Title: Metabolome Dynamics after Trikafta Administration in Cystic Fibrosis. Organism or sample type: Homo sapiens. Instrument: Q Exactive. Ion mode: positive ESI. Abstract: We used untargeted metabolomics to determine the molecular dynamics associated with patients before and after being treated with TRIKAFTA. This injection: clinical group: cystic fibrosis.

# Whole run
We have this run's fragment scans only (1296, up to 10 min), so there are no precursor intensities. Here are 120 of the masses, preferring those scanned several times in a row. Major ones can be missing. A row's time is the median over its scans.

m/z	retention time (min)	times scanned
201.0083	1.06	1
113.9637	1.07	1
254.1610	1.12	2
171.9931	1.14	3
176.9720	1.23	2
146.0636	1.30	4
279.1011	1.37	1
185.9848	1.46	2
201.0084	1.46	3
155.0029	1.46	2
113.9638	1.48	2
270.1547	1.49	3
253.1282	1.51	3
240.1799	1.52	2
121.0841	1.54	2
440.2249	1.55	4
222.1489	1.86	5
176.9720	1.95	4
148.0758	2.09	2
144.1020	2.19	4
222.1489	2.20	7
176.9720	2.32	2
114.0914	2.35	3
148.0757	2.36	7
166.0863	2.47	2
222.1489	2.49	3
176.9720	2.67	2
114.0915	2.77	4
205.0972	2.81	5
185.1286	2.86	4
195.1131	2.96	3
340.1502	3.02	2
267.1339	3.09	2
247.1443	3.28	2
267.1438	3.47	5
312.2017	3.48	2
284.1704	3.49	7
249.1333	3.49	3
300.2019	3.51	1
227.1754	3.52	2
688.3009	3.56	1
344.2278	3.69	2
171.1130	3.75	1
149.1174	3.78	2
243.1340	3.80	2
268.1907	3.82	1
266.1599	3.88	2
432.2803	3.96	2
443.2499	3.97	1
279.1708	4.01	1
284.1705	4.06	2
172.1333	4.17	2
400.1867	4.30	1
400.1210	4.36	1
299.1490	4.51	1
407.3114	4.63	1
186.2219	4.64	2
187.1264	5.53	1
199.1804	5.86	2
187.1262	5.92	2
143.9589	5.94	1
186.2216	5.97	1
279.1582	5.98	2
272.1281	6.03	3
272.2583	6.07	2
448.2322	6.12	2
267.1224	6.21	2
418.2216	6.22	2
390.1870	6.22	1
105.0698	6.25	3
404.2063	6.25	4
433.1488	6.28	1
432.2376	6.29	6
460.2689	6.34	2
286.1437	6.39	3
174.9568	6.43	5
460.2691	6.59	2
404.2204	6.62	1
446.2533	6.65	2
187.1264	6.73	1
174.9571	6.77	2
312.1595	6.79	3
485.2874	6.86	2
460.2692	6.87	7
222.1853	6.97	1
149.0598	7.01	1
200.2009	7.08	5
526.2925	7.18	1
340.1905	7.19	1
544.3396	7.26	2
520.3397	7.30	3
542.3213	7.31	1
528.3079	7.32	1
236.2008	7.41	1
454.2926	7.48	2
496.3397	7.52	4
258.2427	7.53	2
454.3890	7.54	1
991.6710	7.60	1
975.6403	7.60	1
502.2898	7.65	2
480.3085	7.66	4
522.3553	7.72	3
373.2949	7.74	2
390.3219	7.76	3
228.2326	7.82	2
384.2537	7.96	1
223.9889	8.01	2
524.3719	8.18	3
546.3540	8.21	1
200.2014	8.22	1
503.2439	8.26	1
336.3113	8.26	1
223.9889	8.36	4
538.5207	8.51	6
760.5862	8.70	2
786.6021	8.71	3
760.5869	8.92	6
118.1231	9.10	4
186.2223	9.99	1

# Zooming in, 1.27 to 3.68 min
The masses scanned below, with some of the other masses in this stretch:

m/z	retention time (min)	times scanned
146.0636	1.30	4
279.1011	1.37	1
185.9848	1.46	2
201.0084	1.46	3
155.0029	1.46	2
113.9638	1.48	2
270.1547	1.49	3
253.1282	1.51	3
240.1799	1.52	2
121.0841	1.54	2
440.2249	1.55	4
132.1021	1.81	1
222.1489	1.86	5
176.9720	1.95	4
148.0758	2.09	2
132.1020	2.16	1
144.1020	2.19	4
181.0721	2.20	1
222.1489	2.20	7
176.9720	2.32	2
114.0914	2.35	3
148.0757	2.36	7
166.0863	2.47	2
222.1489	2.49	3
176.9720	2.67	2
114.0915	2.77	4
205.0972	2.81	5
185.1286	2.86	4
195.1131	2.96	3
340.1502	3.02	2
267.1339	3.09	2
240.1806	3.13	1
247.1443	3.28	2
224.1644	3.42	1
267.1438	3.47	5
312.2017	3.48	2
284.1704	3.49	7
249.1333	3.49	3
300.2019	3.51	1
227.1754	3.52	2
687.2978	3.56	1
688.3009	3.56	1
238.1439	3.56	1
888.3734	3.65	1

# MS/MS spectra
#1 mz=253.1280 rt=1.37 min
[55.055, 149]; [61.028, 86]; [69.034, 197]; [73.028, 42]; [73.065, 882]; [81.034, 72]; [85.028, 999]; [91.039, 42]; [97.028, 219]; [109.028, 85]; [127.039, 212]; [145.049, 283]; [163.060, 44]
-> Peaks explained: 127.039 C6H7O3+, 97.028 C5H5O2+, 85.028 C4H5O2+, 73.065 C4H9O+. Likely formula C10H20O7 ([M+H]+, ion C10H21O7+).

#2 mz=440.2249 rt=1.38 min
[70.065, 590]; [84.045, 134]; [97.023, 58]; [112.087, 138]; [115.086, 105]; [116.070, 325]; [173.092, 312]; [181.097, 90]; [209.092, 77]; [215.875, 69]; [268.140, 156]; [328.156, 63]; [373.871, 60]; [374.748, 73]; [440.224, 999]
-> Assigned ions: 268.140 C11H18N5O3+, 173.092 C7H13N2O3+, 116.070 C5H10NO2+, 112.087 C5H10N3+, 84.045 C4H6NO+, 70.065 C4H8N+. Likely formula C18H29N7O6 ([M+H]+, ion C18H30N7O6+). Likely class: Polypeptides.
Candidates for C18H29N7O6 [M+H]+, with the chance of each:
  0.21 N=C(N)NCCCC(NC(=O)C1CCC(=O)N1)C(=O)NCC(=O)N1CCCC1C(=O)O (in silico)
  0.79 not listed

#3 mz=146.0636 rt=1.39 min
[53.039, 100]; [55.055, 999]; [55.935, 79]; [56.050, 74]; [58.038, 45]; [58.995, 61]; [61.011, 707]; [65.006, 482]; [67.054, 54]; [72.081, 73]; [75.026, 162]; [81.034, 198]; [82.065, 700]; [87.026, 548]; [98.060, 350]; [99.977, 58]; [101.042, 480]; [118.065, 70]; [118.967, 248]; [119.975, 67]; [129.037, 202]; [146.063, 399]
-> Ion formula C6H12NOS+; adduct and structure open. Likely class: Sulfoxides.

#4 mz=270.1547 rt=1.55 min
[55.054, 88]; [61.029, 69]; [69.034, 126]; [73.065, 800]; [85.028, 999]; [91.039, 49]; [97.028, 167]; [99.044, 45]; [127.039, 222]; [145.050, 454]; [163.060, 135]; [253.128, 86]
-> Elutes with scan 1, and the two masses fit one molecule, C10H20O7, as [M+H]+ there and [M+NH4]+ here. So this ion is probably C10H24NO7+.
Candidates for C10H20O7 [M+NH4]+, with the chance of each:
  0.08 2,3-Butanediol glucoside, CC(O)C(C)OC1OC(CO)C(O)C(O)C1O
  0.05 2-(3-hydroxybutoxy)-6-(hydroxymethyl)oxane-3,4,5-triol, CC(O)CCOC1OC(CO)C(O)C(O)C1O
  0.87 not listed

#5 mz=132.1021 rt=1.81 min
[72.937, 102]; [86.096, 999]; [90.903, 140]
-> Likely formula C6H13NO2 ([M+H]+, ion C6H14NO2+). Likely class: Carboxylic acids and derivatives.
Candidates for C6H13NO2 [M+H]+, with the chance of each:
  0.27 Isoleucine, CCC(C)C(N)C(=O)O
  0.06 Leucine, CC(C)CC(N)C(=O)O
  0.67 not listed

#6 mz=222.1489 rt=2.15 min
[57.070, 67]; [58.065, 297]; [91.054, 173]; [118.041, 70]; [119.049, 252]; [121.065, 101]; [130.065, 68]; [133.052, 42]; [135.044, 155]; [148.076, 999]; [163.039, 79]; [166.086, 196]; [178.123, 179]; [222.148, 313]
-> Ion formula C13H20NO2+; adduct and structure open.

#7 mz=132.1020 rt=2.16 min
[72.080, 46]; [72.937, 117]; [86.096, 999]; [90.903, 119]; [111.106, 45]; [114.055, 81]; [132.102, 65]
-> Assigned ions: 86.096 C5H12N+, 72.080 C4H10N+. Likely formula C6H13NO2 ([M+H]+, ion C6H14NO2+). Likely class: Carboxylic acids and derivatives.
Candidates for C6H13NO2 [M+H]+, with the chance of each:
  0.18 Isoleucine, CCC(C)C(N)C(=O)O
  0.05 Leucine, CC(C)CC(N)C(=O)O
  0.77 not listed

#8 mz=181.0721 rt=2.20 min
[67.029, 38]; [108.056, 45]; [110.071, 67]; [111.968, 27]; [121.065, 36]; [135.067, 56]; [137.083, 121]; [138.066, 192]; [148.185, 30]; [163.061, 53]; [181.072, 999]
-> Assigned product ions: 138.066 C6H8N3O+, 137.083 C6H9N4+, 135.067 C6H7N4+, 110.071 C5H8N3+. [M+H]+, C7H8N4O2, Cn1cnc2c1c(=O)[nH]c(=O)n2C, Theobromine [level 2]. (Organoheterocyclic compounds / Imidazopyrimidines)

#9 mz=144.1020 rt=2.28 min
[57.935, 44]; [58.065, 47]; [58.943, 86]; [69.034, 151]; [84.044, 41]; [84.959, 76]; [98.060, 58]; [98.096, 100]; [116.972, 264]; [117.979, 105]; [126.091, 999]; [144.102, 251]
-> Peaks explained: 126.091 C7H12NO+, 69.034 C4H5O+. Ion formula C7H14NO2+; adduct and structure open.

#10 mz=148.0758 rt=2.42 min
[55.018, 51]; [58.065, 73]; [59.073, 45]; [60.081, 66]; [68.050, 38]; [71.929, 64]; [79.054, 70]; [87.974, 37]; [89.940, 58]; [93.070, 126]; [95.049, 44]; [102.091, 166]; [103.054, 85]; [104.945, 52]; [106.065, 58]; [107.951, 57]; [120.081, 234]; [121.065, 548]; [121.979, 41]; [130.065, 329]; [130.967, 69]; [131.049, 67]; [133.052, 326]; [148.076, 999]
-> Fragments: 130.065 C9H8N+, 121.065 C8H9O+, 120.081 C8H10N+, 103.054 C8H7+, 93.070 C7H9+, 79.054 C6H7+. Ion formula C9H10NO+; adduct and structure open. May be an in-source fragment.

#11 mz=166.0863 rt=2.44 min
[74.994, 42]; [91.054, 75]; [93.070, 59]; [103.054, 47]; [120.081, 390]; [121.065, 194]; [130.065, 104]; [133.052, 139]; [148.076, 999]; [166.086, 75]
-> Fragments: 148.076 C9H10NO+, 130.065 C9H8N+, 121.065 C8H9O+, 120.081 C8H10N+. Ion formula C9H12NO2+; adduct and structure open. May be an in-source fragment.

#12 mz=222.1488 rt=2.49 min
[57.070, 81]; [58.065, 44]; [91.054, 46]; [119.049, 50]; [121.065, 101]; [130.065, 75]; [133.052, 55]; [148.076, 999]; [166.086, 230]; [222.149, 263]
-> Peaks explained: 166.086 C9H12NO2+, 148.076 C9H10NO+, 121.065 C8H9O+, 119.049 C8H7O+, 91.054 C7H7+, 57.070 C4H9+. Ion formula C13H20NO2+; adduct and structure open. Likely class: Benzene and substituted derivatives.

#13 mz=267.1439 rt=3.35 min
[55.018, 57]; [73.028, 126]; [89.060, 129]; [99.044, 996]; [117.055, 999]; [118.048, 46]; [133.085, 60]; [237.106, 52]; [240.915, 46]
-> Assigned product ions: 117.055 C5H9O3+, 99.044 C5H7O2+, 89.060 C4H9O2+. Likely formula C11H22O7 ([M+H]+, ion C11H23O7+). Likely class: Carboxylic acids and derivatives.
Candidates for C11H22O7 [M+H]+, with the chance of each:
  0.15 O=C(CCO)OCCOCCOCCOCCO (in silico)
  0.05 O=C(O)CCOCCOCCOCCOCCO (in silico)
  0.80 not listed

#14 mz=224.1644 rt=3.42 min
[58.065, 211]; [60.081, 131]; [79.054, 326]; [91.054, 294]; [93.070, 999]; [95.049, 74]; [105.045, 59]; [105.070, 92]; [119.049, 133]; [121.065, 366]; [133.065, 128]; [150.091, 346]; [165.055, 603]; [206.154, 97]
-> Assigned product ions: 150.091 C9H12NO+, 121.065 C8H9O+, 93.070 C7H9+, 91.054 C7H7+, 79.054 C6H7+, 58.065 C3H8N+. Ion formula C13H22NO2+; adduct and structure open.

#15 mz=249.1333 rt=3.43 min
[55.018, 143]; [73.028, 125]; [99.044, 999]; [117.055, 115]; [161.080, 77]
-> Appears at about the same time as scan 13, and the two masses fit one molecule, C11H22O7, as [M+H]+ there and [M+H-H2O]+ here. That would make the ion C11H21O6+.

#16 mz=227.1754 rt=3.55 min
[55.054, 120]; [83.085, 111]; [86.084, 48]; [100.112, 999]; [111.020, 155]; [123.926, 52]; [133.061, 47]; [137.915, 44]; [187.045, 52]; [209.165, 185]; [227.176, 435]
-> Assigned product ions: 209.165 C12H21N2O+, 100.112 C6H14N+, 83.085 C6H11+, 55.054 C4H7+. Ion formula C12H23N2O2+; adduct and structure open.

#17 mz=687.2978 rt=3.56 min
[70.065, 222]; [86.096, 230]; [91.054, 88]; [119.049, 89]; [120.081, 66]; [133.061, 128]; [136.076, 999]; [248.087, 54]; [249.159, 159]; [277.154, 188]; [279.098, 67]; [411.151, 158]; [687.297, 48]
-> Fragment formulas: 277.154 C15H21N2O3+, 136.076 C8H10NO+, 86.096 C5H12N+, 70.065 C4H8N+. Likely formula C32H42N6O11 ([M+H]+, ion C32H43N6O11+).

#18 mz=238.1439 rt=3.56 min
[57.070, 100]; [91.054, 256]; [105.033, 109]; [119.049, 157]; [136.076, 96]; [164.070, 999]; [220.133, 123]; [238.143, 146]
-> Assigned product ions: 164.070 C9H10NO2+, 91.054 C7H7+. Likely formula C13H19NO3 ([M+H]+, ion C13H20NO3+).
Candidates for C13H19NO3 [M+H]+, with the chance of each:
  0.49 CC(C)(C)NCC(O)c1ccc(O)c(C=O)c1
  0.07 CC(C)(C)NC(O)Cc1ccc(O)c(C=O)c1
  0.44 not listed

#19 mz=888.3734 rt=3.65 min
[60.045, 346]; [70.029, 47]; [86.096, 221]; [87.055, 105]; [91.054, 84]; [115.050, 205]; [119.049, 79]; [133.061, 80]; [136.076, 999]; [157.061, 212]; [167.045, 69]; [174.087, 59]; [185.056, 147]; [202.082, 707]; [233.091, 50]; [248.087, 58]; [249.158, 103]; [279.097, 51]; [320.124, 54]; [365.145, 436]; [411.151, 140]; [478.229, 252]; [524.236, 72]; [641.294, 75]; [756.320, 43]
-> Fragment formulas: 202.082 C7H12N3O4+, 157.061 C6H9N2O3+, 136.076 C8H10NO+, 115.050 C4H7N2O2+, 86.096 C5H12N+, 60.045 C2H6NO+. Likely formula C39H53N9O15 ([M+H]+, ion C39H54N9O15+). Likely class: Peptidomimetics.

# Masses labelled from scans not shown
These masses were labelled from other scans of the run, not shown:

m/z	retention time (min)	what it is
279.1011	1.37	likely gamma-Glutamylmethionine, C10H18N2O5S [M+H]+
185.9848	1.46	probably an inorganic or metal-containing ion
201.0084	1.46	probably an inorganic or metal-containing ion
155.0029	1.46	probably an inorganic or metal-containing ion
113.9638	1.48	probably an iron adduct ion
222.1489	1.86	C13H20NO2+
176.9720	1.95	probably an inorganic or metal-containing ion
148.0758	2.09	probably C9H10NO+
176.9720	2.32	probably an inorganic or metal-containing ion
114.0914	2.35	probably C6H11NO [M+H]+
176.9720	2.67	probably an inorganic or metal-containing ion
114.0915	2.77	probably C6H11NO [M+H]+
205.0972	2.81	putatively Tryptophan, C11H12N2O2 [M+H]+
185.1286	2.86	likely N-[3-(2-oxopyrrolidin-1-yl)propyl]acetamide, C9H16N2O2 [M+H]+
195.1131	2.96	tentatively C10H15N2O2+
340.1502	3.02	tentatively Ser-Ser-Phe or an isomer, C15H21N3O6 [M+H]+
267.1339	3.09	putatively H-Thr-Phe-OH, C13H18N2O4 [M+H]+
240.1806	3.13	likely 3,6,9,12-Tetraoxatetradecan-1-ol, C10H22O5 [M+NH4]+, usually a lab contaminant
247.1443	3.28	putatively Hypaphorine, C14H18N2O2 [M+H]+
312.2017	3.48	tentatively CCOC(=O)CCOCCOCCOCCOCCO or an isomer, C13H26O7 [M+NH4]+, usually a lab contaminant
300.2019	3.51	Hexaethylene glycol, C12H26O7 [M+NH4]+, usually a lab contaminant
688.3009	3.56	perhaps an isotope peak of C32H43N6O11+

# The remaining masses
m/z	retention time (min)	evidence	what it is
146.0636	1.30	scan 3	C6H12NOS+
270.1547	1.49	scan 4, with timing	probably [M+NH4]+ of the molecule that gives 253.1282 (C10H20O7)
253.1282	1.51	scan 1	probably C10H20O7 [M+H]+
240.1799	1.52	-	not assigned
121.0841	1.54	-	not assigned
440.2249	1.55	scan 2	probably C18H29N7O6 [M+H]+
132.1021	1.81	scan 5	probably C6H13NO2 [M+H]+
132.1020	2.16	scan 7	probably C6H13NO2 [M+H]+
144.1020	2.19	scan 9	C7H14NO2+
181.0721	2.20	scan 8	putatively Theobromine, C7H8N4O2 [M+H]+
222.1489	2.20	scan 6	C13H20NO2+
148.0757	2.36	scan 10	C9H10NO+
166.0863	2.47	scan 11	C9H12NO2+
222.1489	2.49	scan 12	C13H20NO2+
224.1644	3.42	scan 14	C13H22NO2+
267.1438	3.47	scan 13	probably C11H22O7 [M+H]+
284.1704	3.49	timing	probably [M+NH4]+ of the molecule that gives 267.1438 (C11H22O7)
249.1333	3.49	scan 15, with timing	probably [M+H-H2O]+ of the molecule that gives 267.1438 (C11H22O7)
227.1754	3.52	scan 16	C12H23N2O2+
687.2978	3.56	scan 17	probably C32H42N6O11 [M+H]+
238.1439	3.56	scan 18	probably C13H19NO3 [M+H]+
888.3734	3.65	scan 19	probably C39H53N9O15 [M+H]+

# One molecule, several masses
- At 1.51 min, 2 masses probably come from one molecule, C10H20O7: 253.1282 [M+H]+ and 270.1547 [M+NH4]+.
- At 3.47 min, 3 masses probably come from one molecule, C11H22O7: 267.1438 [M+H]+, 284.1704 [M+NH4]+ and 249.1333 [M+H-H2O]+.